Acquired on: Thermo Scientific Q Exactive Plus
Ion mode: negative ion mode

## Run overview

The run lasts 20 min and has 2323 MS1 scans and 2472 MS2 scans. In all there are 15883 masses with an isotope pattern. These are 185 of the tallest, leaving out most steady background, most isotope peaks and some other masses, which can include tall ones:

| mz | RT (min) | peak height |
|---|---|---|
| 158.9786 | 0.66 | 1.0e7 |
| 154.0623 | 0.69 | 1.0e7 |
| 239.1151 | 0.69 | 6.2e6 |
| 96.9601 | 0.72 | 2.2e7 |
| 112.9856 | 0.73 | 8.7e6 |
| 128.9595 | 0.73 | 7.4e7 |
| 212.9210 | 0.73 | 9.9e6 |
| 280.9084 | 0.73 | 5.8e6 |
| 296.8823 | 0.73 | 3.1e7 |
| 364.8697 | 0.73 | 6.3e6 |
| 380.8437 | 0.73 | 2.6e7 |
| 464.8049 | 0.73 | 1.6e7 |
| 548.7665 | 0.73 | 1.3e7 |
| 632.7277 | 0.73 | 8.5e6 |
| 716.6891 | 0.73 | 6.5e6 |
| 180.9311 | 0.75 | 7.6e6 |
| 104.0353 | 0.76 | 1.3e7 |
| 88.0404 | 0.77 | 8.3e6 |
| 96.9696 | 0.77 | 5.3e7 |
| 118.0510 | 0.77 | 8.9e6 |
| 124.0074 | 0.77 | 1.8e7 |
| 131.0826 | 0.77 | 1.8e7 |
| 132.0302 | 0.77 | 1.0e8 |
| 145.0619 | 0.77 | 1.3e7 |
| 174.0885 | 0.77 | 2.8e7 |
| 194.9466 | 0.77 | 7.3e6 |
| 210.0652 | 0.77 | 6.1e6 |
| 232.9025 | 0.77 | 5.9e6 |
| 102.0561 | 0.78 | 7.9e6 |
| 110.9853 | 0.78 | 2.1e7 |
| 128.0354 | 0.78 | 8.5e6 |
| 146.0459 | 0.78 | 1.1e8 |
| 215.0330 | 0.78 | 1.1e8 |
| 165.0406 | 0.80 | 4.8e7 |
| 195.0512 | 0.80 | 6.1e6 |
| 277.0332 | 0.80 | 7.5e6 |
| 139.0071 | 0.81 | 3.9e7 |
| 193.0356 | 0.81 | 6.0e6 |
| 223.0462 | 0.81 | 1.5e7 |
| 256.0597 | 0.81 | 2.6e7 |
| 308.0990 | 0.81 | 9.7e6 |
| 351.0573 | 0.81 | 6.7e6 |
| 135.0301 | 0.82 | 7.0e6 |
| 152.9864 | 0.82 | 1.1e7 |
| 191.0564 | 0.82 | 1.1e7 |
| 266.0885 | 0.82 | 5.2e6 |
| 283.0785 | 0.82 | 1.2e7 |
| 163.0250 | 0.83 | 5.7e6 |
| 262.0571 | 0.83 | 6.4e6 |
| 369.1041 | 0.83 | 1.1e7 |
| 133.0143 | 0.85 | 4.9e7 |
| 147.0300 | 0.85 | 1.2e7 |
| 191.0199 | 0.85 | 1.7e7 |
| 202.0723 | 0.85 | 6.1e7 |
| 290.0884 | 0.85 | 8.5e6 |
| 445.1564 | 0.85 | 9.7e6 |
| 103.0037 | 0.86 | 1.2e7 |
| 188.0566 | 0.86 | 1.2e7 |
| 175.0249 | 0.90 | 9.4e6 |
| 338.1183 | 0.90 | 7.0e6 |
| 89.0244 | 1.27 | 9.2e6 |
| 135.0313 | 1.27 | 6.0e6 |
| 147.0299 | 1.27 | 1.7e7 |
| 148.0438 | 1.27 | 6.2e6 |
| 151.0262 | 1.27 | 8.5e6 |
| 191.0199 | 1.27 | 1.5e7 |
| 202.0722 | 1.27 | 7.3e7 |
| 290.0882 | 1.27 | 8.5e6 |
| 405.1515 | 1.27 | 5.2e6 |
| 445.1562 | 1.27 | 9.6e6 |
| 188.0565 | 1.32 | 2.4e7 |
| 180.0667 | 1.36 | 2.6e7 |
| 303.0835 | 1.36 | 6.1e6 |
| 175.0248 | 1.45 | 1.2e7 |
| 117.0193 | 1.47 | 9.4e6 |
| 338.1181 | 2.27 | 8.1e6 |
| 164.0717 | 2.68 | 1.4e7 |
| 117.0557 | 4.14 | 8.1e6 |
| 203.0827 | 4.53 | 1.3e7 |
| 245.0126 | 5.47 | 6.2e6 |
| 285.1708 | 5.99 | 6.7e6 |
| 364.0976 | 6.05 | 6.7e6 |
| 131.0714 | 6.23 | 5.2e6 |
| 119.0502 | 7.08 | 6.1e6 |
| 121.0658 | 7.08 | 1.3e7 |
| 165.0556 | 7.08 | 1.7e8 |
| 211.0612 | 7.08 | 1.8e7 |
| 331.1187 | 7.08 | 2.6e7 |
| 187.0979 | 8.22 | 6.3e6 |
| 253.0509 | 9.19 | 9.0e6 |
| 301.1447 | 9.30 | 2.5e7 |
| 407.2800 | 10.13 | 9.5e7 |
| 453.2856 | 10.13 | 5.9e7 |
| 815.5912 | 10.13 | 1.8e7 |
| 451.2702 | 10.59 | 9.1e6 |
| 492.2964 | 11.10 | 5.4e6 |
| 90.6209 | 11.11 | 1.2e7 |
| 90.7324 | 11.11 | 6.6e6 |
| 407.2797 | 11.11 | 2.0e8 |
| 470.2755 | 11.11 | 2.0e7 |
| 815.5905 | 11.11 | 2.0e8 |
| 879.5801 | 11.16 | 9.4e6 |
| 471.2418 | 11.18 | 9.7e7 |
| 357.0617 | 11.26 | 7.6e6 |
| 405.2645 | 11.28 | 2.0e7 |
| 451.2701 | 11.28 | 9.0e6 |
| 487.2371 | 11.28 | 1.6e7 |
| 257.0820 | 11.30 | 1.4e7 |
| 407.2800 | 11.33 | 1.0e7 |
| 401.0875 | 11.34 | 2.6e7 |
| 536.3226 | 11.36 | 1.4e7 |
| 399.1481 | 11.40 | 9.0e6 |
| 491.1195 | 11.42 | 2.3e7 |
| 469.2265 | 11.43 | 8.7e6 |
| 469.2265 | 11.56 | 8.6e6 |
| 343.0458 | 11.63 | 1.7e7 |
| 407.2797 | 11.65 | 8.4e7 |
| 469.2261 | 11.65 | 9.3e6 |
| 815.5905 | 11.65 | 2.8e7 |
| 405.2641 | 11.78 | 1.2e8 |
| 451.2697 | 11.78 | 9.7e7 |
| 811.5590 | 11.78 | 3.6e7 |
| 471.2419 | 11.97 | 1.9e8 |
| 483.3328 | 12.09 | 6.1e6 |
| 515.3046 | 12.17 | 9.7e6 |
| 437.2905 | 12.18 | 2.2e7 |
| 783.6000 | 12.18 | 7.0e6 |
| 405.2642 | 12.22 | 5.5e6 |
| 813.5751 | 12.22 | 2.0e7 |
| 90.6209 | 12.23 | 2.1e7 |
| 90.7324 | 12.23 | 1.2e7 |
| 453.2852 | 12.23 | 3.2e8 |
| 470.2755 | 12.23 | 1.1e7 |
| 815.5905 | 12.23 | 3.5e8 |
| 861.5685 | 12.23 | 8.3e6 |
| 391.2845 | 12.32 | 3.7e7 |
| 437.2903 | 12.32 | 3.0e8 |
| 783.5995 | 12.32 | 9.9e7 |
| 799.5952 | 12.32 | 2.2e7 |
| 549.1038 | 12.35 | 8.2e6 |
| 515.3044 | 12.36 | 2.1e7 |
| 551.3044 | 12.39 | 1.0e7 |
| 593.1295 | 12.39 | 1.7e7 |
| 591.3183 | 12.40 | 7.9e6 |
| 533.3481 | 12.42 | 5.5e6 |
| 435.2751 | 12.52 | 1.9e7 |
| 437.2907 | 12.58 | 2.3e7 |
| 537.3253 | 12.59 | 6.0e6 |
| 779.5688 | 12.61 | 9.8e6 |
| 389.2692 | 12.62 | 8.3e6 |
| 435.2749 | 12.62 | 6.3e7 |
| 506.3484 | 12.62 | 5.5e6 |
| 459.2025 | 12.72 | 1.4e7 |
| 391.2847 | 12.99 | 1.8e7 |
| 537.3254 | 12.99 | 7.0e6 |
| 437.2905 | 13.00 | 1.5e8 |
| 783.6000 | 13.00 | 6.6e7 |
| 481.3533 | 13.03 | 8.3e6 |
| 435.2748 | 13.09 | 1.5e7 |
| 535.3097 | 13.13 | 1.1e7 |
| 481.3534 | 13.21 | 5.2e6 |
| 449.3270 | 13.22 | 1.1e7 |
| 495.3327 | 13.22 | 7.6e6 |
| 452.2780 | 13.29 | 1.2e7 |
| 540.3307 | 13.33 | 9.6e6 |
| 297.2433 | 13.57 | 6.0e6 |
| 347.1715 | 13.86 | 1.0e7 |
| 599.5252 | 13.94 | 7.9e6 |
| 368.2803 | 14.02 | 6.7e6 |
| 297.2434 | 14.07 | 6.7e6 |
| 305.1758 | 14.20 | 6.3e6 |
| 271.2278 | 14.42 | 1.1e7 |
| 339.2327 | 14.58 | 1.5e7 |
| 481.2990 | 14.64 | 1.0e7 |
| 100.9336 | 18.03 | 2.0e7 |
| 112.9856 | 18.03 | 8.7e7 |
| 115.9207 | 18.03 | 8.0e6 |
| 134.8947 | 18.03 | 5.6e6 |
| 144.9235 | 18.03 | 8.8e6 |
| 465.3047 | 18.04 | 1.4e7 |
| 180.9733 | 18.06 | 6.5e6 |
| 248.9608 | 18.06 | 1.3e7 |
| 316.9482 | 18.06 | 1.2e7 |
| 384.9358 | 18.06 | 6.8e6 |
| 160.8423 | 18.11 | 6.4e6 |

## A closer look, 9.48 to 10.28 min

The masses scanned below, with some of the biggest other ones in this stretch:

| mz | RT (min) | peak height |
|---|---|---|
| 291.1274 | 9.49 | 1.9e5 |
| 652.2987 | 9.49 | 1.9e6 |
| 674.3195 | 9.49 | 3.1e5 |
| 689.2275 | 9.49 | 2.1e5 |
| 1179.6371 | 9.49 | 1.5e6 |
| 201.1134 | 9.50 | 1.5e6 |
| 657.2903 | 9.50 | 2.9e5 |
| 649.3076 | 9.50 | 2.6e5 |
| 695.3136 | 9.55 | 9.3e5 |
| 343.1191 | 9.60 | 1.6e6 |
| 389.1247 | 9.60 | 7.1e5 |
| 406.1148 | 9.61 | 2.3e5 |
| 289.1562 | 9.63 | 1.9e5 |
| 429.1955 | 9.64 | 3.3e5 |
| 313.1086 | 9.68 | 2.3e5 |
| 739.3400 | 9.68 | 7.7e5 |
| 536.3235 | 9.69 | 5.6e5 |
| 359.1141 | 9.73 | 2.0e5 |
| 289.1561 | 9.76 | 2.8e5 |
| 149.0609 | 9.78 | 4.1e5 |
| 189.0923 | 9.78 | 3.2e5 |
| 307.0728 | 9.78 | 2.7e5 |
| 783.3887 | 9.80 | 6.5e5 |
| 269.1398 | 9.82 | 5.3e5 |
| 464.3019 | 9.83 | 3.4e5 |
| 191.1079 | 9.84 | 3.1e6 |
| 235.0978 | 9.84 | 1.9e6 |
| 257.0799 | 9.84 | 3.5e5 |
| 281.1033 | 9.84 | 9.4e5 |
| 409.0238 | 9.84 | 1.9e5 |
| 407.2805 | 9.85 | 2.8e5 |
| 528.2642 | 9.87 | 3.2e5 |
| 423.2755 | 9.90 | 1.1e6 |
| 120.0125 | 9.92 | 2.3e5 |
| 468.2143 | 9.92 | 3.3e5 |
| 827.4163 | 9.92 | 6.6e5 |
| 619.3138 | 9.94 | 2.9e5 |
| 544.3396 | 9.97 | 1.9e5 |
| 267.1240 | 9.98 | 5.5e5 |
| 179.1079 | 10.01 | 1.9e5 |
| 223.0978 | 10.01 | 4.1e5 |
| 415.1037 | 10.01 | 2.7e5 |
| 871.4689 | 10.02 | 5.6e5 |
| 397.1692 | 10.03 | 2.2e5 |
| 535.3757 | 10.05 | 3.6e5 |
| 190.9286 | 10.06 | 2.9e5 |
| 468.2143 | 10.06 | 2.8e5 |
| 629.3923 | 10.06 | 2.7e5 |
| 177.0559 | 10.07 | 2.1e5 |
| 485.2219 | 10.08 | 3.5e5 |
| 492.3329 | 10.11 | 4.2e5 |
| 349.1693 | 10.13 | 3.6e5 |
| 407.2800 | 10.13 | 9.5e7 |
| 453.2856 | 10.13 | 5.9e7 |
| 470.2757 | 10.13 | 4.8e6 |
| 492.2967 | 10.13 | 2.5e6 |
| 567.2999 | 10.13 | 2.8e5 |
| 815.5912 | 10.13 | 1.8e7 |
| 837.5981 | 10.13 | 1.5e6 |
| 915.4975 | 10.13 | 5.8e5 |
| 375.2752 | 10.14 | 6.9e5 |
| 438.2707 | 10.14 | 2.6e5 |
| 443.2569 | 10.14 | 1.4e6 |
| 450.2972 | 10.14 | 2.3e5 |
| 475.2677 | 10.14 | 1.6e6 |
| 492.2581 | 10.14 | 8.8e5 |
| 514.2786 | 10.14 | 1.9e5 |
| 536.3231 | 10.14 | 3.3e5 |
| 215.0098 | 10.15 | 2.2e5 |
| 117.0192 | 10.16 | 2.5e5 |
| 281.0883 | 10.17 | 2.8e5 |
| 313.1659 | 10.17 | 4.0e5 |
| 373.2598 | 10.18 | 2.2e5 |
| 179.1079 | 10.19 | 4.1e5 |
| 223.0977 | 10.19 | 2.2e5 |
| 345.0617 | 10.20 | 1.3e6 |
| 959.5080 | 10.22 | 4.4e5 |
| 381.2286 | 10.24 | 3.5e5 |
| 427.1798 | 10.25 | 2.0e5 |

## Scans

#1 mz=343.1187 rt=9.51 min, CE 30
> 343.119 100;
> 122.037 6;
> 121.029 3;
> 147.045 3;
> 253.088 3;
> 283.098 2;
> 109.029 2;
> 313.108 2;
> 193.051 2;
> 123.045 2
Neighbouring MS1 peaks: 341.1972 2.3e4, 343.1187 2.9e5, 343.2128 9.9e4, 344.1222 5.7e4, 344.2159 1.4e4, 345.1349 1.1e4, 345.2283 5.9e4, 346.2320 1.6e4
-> Ion formula C19H19O6-; adduct and structure open.
Annotated peaks: 109.029 C6H5O2- | 121.029 C7H5O2- | 122.037 C7H6O2-• | 123.045 C7H7O2- | 147.045 C9H7O2- loss of C10H12O4 | 193.051 C10H9O4- loss of C9H10O2 | 283.098 C17H15O4- loss of C2H4O2 | 313.108 C18H17O5- loss of CH2O | 343.119 C19H19O6- precursor

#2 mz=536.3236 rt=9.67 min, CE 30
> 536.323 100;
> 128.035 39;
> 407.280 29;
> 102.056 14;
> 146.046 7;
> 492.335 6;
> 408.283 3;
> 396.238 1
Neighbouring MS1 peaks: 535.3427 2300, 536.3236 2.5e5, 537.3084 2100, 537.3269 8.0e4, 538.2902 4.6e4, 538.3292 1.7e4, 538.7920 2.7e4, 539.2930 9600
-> Ion formula C29H46NO8-; adduct and structure open. Likely class: Steroids and steroid derivatives.
Annotated peaks: 102.056 C4H8NO2- | 128.035 C5H6NO3- | 146.046 C5H8NO4- | 407.280 C24H39O5- loss of C5H7NO3 | 536.323 C29H46NO8- precursor

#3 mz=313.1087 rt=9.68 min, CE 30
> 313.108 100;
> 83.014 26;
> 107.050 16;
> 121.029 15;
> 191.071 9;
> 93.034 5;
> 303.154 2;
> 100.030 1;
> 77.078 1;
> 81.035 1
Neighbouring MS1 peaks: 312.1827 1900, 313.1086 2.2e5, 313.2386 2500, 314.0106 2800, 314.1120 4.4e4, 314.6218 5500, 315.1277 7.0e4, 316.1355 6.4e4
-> Ion formula C18H17O5-; adduct and structure open. Likely class: Furanoid lignans.
Annotated peaks: 81.035 C5H5O- | 83.014 C4H3O2- | 93.034 C6H5O- | 107.050 C7H7O- | 121.029 C7H5O2- loss of C11H12O3 | 191.071 C11H11O3- loss of C7H6O2 | 313.108 C18H17O5- precursor

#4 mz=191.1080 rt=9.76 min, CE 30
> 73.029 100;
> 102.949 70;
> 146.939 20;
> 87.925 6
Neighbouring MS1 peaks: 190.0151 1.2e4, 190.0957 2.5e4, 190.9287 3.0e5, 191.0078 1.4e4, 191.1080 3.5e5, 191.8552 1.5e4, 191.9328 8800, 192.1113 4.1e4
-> Best ion formula, uncertain: C12H15O2-. This spectrum alone may not be enough to confirm it.
Annotated peaks: 73.029 C3H5O2- loss of C9H10

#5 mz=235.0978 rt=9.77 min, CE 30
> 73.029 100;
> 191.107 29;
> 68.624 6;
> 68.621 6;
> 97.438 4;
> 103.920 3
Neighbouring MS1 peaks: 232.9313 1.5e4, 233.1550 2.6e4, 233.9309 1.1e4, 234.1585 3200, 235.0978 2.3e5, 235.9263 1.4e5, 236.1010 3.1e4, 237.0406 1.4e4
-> Ion formula C13H15O4-; adduct and structure open.
Annotated peaks: 73.029 C3H5O2- loss of C10H10O2 | 191.107 C12H15O2- loss of CO2

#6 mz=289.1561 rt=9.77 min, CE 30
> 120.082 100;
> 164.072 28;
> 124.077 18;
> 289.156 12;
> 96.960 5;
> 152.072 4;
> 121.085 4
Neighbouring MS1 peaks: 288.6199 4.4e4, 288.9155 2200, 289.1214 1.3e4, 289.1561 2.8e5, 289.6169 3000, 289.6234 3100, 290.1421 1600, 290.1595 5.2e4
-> Best ion formula, uncertain: C16H21N2O3-.
Annotated peaks: 120.082 C8H10N- loss of C8H11NO3 | 124.077 C7H10NO- loss of C9H11NO2 | 152.072 C8H10NO2- loss of C8H11NO | 164.072 C9H10NO2- loss of C7H11NO | 289.156 C16H21N2O3- precursor

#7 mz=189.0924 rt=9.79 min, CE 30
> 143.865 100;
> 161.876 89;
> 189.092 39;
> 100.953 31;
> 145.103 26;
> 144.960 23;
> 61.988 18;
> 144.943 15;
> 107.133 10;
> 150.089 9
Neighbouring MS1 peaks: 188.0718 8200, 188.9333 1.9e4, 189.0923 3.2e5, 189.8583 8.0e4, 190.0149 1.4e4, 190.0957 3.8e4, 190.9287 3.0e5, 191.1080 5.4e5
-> Best ion formula, uncertain: C12H13O2-. Some main peaks are unassigned, so the spectrum may be mixed.

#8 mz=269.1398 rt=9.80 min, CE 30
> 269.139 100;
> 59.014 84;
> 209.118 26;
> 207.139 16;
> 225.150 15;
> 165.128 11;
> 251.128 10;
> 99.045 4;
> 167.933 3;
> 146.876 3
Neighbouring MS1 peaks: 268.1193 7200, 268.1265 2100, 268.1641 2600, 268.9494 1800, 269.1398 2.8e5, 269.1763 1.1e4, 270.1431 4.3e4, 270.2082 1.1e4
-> Ion formula C14H21O5-; adduct and structure open.
Annotated peaks: 59.014 C2H3O2- | 99.045 C5H7O2- loss of C9H14O3 | 165.128 C11H17O- loss of C3H4O4 | 207.139 C13H19O2- loss of CH2O3 | 209.118 C12H17O3- loss of C2H4O2 | 225.150 C13H21O3- loss of CO2 | 251.128 C14H19O4- loss of H2O | 269.139 C14H21O5- precursor

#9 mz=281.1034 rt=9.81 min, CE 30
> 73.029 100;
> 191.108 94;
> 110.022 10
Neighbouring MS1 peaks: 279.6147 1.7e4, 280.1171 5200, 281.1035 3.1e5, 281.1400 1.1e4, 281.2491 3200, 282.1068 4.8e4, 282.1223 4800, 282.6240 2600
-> Elutes with scan 5, and together they fit one molecule, C13H16O4, as [M-H]- there and [M+HCOO]- here. So this ion is probably C14H17O6-.
Annotated peaks: 73.029 C3H5O2- | 191.108 C12H15O2- loss of C2H2O4

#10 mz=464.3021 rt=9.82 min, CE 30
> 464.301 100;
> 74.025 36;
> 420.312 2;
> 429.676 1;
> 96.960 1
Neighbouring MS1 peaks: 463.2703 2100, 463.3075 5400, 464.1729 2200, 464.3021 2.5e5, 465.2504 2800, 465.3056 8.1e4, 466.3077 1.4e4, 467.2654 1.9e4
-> glycocholic acid, CC(CCC(=O)NCC(=O)O)C1CCC2C3C(O)CC4CC(O)CCC4(C)C3CC(O)C12C or a close isomer (C26H43NO6, [M-H]-). Likely class: Steroids and steroid derivatives.
Possible structures for C26H43NO6 [M-H]- (probability): glycocholic acid, CC(CCC(=O)NCC(=O)O)C1CCC2C3C(O)CC4CC(O)CCC4(C)C3CC(O)C12C: 26% | glycohyocholic acid, CC(CCC(=O)NCC(=O)O)C1CCC2C3C(O)C(O)C4CC(O)CCC4(C)C3CCC12C: 17% | CC(CCC(=O)NCC(=O)O)C1CCC2C3CC(O)C4CC(O)CCC4(C)C3CC(O)C12C: 11% | CC(CCC(=O)NCC(=O)O)C1CCC2C3(O)CCC4CC(O)CCC4(C)C3CC(O)C12C: 9% | something else: 37%
Annotated peaks: 74.025 C2H4NO2- | 420.312 C25H42NO4- loss of CO2 | 464.301 C26H42NO6- precursor

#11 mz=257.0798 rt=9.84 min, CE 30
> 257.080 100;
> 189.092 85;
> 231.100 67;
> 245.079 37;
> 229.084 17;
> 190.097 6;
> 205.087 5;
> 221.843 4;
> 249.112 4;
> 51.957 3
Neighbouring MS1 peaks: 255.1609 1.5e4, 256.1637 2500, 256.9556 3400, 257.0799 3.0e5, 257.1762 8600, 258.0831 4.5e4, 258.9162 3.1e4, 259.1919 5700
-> Elutes with scan 5, and the two masses fit one molecule, C13H16O4, as [M-H]- there and [M+Na-2H]- here. So this ion is probably C13H14NaO4-.
Annotated peaks: 189.092 C12H13O2- loss of CHNaO2 | 205.087 C12H13O3- loss of CHNaO | 229.084 C12H14NaO3- loss of CO | 257.080 C13H14NaO4- precursor

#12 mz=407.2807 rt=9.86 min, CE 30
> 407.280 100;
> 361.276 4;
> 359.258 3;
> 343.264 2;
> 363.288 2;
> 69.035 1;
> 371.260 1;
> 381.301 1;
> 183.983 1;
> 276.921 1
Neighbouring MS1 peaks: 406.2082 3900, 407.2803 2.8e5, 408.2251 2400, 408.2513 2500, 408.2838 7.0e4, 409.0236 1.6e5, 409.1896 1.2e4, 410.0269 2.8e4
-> Ion formula C24H39O5-; adduct and structure open.

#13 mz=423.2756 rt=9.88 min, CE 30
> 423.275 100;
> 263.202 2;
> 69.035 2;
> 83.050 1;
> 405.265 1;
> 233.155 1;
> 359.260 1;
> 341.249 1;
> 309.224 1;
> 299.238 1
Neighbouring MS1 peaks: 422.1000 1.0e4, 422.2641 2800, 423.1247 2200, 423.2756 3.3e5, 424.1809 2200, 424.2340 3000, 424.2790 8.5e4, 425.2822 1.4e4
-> Ion formula C24H39O6-; adduct and structure open. Likely class: Steroids and steroid derivatives.
Annotated peaks: 69.035 C4H5O- | 83.050 C5H7O- | 233.155 C15H21O2- loss of C9H18O4 | 263.202 C17H27O2- loss of C7H12O4 | 299.238 C21H31O- loss of C3H8O5 | 341.249 C23H33O2- | 359.260 C23H35O3- loss of CH2O2 + H2O | 405.265 C24H37O5- loss of H2O | 423.275 C24H39O6- precursor

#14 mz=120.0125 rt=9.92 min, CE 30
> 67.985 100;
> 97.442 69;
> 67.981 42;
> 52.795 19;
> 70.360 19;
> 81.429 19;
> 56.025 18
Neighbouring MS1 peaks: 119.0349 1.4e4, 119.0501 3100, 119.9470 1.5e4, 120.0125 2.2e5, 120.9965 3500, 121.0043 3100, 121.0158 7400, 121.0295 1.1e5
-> Ion formula C3H6NO2S-; adduct and structure open. Some main peaks are unassigned, so the spectrum may be mixed.

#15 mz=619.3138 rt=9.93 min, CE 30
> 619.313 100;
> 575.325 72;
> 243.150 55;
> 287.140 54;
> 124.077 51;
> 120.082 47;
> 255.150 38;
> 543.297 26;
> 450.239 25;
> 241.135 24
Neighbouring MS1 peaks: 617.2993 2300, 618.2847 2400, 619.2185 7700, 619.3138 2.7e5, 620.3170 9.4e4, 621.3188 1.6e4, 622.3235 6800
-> Neutral losses: CO2 to 575.325. Ranked ion formulas (unconfirmed): C34H43N4O7-, score 0.14.

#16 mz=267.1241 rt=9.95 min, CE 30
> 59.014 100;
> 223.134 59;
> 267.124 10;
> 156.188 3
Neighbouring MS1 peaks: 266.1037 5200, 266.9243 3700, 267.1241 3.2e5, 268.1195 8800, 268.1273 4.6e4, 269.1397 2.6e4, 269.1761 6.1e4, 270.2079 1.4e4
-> Likely formula C14H20O5 ([M-H]-, ion C14H19O5-).
Annotated peaks: 59.014 C2H3O2- | 223.134 C13H19O3- loss of CO2 | 267.124 C14H19O5- precursor

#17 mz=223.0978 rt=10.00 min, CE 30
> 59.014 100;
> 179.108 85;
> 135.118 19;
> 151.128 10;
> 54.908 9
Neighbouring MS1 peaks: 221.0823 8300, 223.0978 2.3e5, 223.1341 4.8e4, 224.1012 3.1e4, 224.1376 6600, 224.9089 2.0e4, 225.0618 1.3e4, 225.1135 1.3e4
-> Likely formula C12H16O4 ([M-H]-, ion C12H15O4-).
Annotated peaks: 59.014 C2H3O2- loss of C10H12O2 | 135.118 C10H15- loss of C2O4 | 179.108 C11H15O2- loss of CO2

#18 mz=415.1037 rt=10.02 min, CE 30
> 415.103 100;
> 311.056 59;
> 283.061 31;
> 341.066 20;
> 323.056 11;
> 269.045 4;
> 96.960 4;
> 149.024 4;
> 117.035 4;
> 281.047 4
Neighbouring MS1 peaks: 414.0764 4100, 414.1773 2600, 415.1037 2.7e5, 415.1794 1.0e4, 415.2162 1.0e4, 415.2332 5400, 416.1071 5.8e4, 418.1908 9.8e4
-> Ion formula C21H19O9-; adduct and structure open. Likely class: Flavonoids.
Annotated peaks: 117.035 C8H5O- | 149.024 C8H5O3- | 269.045 C15H9O5- loss of C6H10O4 | 283.061 C16H11O5- loss of C5H8O4 | 311.056 C17H11O6- loss of C4H8O3 | 323.056 C18H11O6- loss of C3H8O3 | 341.066 C18H13O7- loss of C3H6O2 | 415.103 C21H19O9- precursor

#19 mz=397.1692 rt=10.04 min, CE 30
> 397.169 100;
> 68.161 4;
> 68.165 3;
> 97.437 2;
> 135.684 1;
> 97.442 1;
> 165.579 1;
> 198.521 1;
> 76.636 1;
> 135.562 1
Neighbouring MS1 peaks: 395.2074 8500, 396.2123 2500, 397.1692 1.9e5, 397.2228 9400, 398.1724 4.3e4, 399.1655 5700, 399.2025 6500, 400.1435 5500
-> Best ion formula, uncertain: C20H29O6S-. This ion alone may not settle the call.

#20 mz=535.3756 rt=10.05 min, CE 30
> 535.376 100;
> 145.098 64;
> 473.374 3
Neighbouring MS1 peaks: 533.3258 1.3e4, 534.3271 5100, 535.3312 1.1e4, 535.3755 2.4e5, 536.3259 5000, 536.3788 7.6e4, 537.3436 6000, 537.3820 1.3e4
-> [M-H]- of C30H52N2O6; a weak lead is Lys-CA, CC(CCC(=O)NC(CCCCN)C(=O)O)C1CCC2C3C(O)CC4CC(O)CCC4(C)C3CC(O)C12C or something close to it. Likely class: Steroids and steroid derivatives.
Possible structures for C30H52N2O6 [M-H]- (probability): Lys-CA, CC(CCC(=O)NC(CCCCN)C(=O)O)C1CCC2C3C(O)CC4CC(O)CCC4(C)C3CC(O)C12C: 13% | CC(CCC(=O)NCCCCC(N)C(=O)O)C1CCC2C3C(O)CC4CC(O)CCC4(C)C3CC(O)C12C (in silico): 3% | something else: 84%
Annotated peaks: 145.098 C6H13N2O2- | 473.374 C29H49N2O3- loss of CH2O3 | 535.376 C30H51N2O6- precursor

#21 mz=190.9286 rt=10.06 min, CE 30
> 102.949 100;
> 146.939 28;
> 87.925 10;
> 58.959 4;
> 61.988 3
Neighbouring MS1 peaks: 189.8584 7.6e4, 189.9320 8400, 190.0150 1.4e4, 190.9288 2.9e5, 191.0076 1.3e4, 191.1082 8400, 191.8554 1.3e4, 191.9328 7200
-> Likely inorganic or metal-containing ion.

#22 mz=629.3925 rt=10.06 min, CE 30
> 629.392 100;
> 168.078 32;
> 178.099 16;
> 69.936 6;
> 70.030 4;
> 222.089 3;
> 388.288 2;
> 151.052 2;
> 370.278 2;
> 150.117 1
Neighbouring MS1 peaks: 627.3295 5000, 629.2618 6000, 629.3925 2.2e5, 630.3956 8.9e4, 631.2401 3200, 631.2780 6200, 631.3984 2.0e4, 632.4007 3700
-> Unassigned.

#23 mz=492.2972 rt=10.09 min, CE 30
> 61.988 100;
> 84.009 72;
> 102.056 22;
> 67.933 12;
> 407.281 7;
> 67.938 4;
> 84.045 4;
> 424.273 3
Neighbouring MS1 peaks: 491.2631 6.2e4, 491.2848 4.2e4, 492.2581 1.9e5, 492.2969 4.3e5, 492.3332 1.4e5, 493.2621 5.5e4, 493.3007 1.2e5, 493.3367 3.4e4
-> Best ion formula, uncertain: C27H42NO7-. This scan alone may not settle the call.
Annotated peaks: 84.009 C3H2NO2- | 84.045 C4H6NO- | 102.056 C4H8NO2- | 407.281 C24H39O5- loss of C3H3NO2

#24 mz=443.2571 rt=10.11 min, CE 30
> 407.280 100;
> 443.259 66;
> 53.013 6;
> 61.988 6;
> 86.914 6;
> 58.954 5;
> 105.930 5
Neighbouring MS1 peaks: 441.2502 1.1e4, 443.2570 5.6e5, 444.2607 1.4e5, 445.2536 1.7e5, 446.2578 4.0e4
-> [M+Cl]- of C24H40O5; best candidate, uncertain: cholic acid, CC(CCC(=O)O)C1CCC2C3C(O)CC4CC(O)CCC4(C)C3CC(O)C12C. Likely class: Steroids and steroid derivatives.
Possible structures for C24H40O5 [M+Cl]- (probability): cholic acid, CC(CCC(=O)O)C1CCC2C3C(O)CC4CC(O)CCC4(C)C3CC(O)C12C: 56% | Muricholic acid, CC(CCC(=O)O)C1CCC2C3C(O)C(O)C4CC(O)CCC4(C)C3CCC12C: 9% | 1,3,12-Trihydroxycholan-24-oic acid, CC(CCC(=O)O)C1CCC2C3CCC4CC(O)CC(O)C4(C)C3CC(O)C12C: 7% | something else: 28%
Annotated peaks: 407.280 C24H39O5- loss of HCl | 443.259 C24H40ClO5- precursor

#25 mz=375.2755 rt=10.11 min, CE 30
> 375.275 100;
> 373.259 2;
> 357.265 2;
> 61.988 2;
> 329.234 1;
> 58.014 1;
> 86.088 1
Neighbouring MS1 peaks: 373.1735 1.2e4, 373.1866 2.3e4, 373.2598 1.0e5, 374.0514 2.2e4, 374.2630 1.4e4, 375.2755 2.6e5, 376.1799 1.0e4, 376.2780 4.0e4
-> Ion formula C20H39O6-; adduct and structure open.

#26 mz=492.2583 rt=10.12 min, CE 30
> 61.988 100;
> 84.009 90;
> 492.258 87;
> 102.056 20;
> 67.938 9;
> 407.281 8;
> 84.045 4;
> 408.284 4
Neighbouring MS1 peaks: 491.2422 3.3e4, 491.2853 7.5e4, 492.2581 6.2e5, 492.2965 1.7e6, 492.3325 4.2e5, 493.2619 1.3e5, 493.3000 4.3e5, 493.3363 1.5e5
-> Best ion formula, uncertain: C24H39NNaO8-. This ion alone may not settle the call. The spectrum may be mixed.
Annotated peaks: 84.009 C3H2NO2- | 102.056 C4H8NO2- | 492.258 C24H39NNaO8- precursor

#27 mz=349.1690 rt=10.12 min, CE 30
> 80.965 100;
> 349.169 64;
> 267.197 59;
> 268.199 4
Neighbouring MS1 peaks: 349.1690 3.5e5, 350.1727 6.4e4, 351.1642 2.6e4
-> Best ion formula, uncertain: C16H29O6S-. This ion alone may not settle the call.
Annotated peaks: 80.965 HO3S- | 267.197 C16H27O3- loss of H2O3S | 349.169 C16H29O6S- precursor

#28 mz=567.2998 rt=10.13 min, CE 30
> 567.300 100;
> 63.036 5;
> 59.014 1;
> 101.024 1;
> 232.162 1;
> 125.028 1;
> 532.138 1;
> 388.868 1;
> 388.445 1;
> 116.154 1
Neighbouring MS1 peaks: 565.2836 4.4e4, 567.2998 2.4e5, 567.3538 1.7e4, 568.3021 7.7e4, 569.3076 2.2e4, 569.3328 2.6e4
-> No confident match or formula.

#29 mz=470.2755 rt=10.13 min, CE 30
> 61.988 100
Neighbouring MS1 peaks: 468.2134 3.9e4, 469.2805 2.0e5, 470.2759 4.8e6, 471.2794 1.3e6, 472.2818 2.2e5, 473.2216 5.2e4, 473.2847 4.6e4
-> Comes out with scan 24, and the two masses fit one molecule, C24H40O5, as [M+Cl]- there and [M+NO3]- here. So this ion is probably C24H40NO8-.

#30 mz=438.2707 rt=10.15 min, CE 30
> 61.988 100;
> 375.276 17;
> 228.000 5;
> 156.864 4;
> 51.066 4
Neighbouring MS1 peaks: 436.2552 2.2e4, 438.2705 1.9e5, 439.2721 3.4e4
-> Ranked ion formulas (unconfirmed): C20H40NO9-, score 0.88.

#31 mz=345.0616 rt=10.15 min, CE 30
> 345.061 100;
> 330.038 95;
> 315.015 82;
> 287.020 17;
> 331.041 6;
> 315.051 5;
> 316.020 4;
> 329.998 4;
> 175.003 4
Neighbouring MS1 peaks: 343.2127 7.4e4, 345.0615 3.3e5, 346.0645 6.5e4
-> [M-H]- of C17H14O8; a weak lead is Axillarin, COc1c(O)cc2oc(-c3ccc(O)c(O)c3)c(OC)c(=O)c2c1O or something close to it.
Annotated peaks: 315.051 C16H11O7- loss of CH2O | 330.038 C16H10O8-• | 345.061 C17H13O8- precursor

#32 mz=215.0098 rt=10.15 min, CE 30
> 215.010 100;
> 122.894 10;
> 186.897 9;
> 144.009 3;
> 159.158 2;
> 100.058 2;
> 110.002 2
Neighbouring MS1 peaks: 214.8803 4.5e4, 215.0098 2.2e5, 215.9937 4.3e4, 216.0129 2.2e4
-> Likely inorganic or metal-containing ion.

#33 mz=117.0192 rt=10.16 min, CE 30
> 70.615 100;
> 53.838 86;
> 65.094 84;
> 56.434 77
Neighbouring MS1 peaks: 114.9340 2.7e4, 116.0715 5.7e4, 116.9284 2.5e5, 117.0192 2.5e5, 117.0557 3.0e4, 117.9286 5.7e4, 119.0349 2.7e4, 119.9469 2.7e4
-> Best ion formula, uncertain: C4H5O4-. This scan alone may not settle the call. Some main peaks are unassigned, so the spectrum may be mixed. The spectrum may be mixed.

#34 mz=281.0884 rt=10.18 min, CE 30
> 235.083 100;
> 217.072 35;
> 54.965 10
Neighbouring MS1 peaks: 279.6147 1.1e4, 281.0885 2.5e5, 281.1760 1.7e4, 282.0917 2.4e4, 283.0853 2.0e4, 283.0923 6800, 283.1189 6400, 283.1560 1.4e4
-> Best ion formula, uncertain: C10H17O9-. This scan alone may not settle the call.
Annotated peaks: 217.072 C9H13O6- loss of CH2O2 + H2O | 235.083 C9H15O7- loss of CH2O2

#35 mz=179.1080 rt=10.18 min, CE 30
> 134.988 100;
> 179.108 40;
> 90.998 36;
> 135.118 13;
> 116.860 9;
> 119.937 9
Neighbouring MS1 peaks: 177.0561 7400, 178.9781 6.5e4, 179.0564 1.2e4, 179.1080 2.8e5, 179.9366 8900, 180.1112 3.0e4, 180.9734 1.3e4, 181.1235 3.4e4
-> Best ion formula, uncertain: C11H15O2-. Some main peaks are unassigned, so the spectrum may be mixed.

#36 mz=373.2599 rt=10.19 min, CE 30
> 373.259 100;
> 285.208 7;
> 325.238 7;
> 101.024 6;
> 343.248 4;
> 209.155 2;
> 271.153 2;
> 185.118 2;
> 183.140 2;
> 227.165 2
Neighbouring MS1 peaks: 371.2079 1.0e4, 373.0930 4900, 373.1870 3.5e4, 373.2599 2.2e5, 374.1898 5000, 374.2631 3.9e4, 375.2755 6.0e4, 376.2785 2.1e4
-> Ion formula C20H37O6-; adduct and structure open.
Annotated peaks: 101.024 C4H5O3- | 183.140 C11H19O2- loss of C9H18O4 | 185.118 C10H17O3- loss of C10H20O3 | 209.155 C13H21O2- loss of C7H16O4 | 227.165 C13H23O3- loss of C7H14O3 | 325.238 C19H33O4- loss of CH4O2 | 343.248 C19H35O5- loss of CH2O | 373.259 C20H37O6- precursor

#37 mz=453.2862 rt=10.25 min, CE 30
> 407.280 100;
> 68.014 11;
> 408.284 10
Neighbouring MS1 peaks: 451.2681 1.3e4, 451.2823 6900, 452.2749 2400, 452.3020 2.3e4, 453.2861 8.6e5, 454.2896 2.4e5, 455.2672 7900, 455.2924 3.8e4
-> Elutes with scan 24, and together they fit one molecule, C24H40O5, as [M+Cl]- there and [M+HCOO]- here. The ion is then C25H41O7-.
Annotated peaks: 407.280 C24H39O5- loss of CH2O2

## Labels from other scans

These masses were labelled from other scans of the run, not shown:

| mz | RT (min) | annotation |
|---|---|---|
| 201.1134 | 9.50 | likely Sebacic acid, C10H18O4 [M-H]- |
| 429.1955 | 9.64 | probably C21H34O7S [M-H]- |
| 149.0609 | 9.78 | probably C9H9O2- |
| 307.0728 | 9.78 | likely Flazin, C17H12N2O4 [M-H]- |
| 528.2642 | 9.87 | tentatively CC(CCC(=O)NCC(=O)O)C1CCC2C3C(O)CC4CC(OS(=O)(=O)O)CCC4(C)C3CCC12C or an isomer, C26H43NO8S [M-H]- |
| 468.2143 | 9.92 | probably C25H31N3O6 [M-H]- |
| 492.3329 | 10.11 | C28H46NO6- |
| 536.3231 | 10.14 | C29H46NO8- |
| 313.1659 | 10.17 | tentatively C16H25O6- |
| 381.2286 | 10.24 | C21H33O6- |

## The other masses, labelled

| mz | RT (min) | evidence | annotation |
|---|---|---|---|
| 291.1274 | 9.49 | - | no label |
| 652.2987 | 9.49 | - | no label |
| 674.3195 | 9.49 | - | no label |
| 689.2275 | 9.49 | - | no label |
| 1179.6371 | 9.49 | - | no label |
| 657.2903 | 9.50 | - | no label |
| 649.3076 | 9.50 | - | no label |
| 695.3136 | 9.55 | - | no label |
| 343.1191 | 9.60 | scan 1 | C19H19O6-, which with 389.1247 and 406.1148 fits [M-H]- of C19H20O6 |
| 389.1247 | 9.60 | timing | probably [M+HCOO]- of the molecule that gives 343.1191 (C19H20O6) |
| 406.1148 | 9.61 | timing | probably [M+NO3]- of the molecule that gives 343.1191 (C19H20O6) |
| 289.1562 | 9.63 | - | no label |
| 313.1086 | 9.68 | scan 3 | C18H17O5- |
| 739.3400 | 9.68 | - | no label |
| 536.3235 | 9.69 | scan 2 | C29H46NO8- |
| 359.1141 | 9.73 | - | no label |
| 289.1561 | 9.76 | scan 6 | tentatively C16H21N2O3- |
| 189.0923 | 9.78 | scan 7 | tentatively C12H13O2- (the spectrum may be mixed) |
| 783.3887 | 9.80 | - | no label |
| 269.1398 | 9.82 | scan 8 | C14H21O5- |
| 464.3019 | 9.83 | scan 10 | glycocholic acid or an isomer, C26H43NO6 [M-H]- |
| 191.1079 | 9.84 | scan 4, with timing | C12H15O2-, probably an in-source fragment of the molecule that gives 235.0978 (C13H16O4) |
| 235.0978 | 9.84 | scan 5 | C13H15O4-, which with 281.1033, 257.0799 and 191.1079 fits [M-H]- of C13H16O4 |
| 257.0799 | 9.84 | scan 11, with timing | probably [M+Na-2H]- of the molecule that gives 235.0978 (C13H16O4) |
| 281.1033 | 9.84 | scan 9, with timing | probably [M+HCOO]- of the molecule that gives 235.0978 (C13H16O4) |
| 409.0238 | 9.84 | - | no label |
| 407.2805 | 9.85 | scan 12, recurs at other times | probably C24H39O5- (perhaps background, or a peak's tail) |
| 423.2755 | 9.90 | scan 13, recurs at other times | C24H39O6- (perhaps background, or a peak's tail) |
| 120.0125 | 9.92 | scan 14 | probably C3H6NO2S- (the spectrum may be mixed) |
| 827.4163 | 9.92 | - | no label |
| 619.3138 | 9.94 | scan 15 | no label |
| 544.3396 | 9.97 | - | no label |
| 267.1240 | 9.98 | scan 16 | probably C14H20O5 [M-H]- |
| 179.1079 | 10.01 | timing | probably an in-source fragment of the molecule that gives 223.0978 (C12H16O4) |
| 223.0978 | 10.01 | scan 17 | probably C12H16O4 [M-H]- |
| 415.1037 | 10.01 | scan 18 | C21H19O9- |
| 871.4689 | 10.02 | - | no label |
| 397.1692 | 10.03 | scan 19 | tentatively C20H29O6S- |
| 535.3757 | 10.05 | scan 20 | tentatively Lys-CA or an isomer, C30H52N2O6 [M-H]- |
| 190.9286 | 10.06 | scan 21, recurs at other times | probably an inorganic or metal-containing ion (perhaps background, or a peak's tail) |
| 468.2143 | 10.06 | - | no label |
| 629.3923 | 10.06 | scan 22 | no label |
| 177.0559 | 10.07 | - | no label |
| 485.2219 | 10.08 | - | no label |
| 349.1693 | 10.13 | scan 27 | tentatively C16H29O6S- |
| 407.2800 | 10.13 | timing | probably [M-H]- of the molecule that gives 443.2569 (tentatively cholic acid) |
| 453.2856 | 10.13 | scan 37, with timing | probably [M+HCOO]- of the molecule that gives 443.2569 (tentatively cholic acid) |
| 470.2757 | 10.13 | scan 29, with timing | probably [M+NO3]- of the molecule that gives 443.2569 (tentatively cholic acid) |
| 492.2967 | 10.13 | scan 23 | tentatively C27H42NO7- |
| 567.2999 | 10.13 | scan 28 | no label |
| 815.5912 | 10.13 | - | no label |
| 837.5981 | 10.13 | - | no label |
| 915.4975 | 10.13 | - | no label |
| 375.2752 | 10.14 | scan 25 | probably C20H39O6- |
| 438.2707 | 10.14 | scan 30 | no label |
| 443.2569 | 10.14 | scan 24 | tentatively cholic acid, C24H40O5 [M+Cl]- |
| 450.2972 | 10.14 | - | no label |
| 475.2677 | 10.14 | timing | probably [M-H+HCOONa]- of the molecule that gives 443.2569 (tentatively cholic acid) |
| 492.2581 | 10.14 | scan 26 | tentatively C24H39NNaO8- (the spectrum may be mixed) |
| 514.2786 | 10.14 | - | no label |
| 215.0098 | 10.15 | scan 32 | probably an inorganic or metal-containing ion |
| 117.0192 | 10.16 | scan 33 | tentatively C4H5O4- (the spectrum may be mixed) |
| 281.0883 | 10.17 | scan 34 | tentatively C10H17O9- |
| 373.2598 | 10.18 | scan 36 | C20H37O6- |
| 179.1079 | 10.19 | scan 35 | tentatively C11H15O2- (the spectrum may be mixed) |
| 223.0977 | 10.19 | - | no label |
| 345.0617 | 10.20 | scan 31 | tentatively Axillarin or an isomer, C17H14O8 [M-H]- |
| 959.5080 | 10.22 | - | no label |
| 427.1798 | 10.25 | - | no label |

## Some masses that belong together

- At 9.60 min, 3 masses probably come from one molecule, C19H20O6: 343.1191 [M-H]-, 389.1247 [M+HCOO]- and 406.1148 [M+NO3]-.
- At 9.84 min, 4 masses probably come from one molecule, C13H16O4: 235.0978 [M-H]-, 281.1033 [M+HCOO]-, 257.0799 [M+Na-2H]- and 191.1079 fragment.
- At 10.01 min, 2 masses probably come from one molecule, C12H16O4: 223.0978 [M-H]- and 179.1079 fragment.
- At 10.14 min, 5 masses probably come from one molecule, tentatively cholic acid (C24H40O5): 443.2569 [M+Cl]-, 407.2800 [M-H]-, 453.2856 [M+HCOO]-, 470.2757 [M+NO3]- and 475.2677 [M-H+HCOONa]-.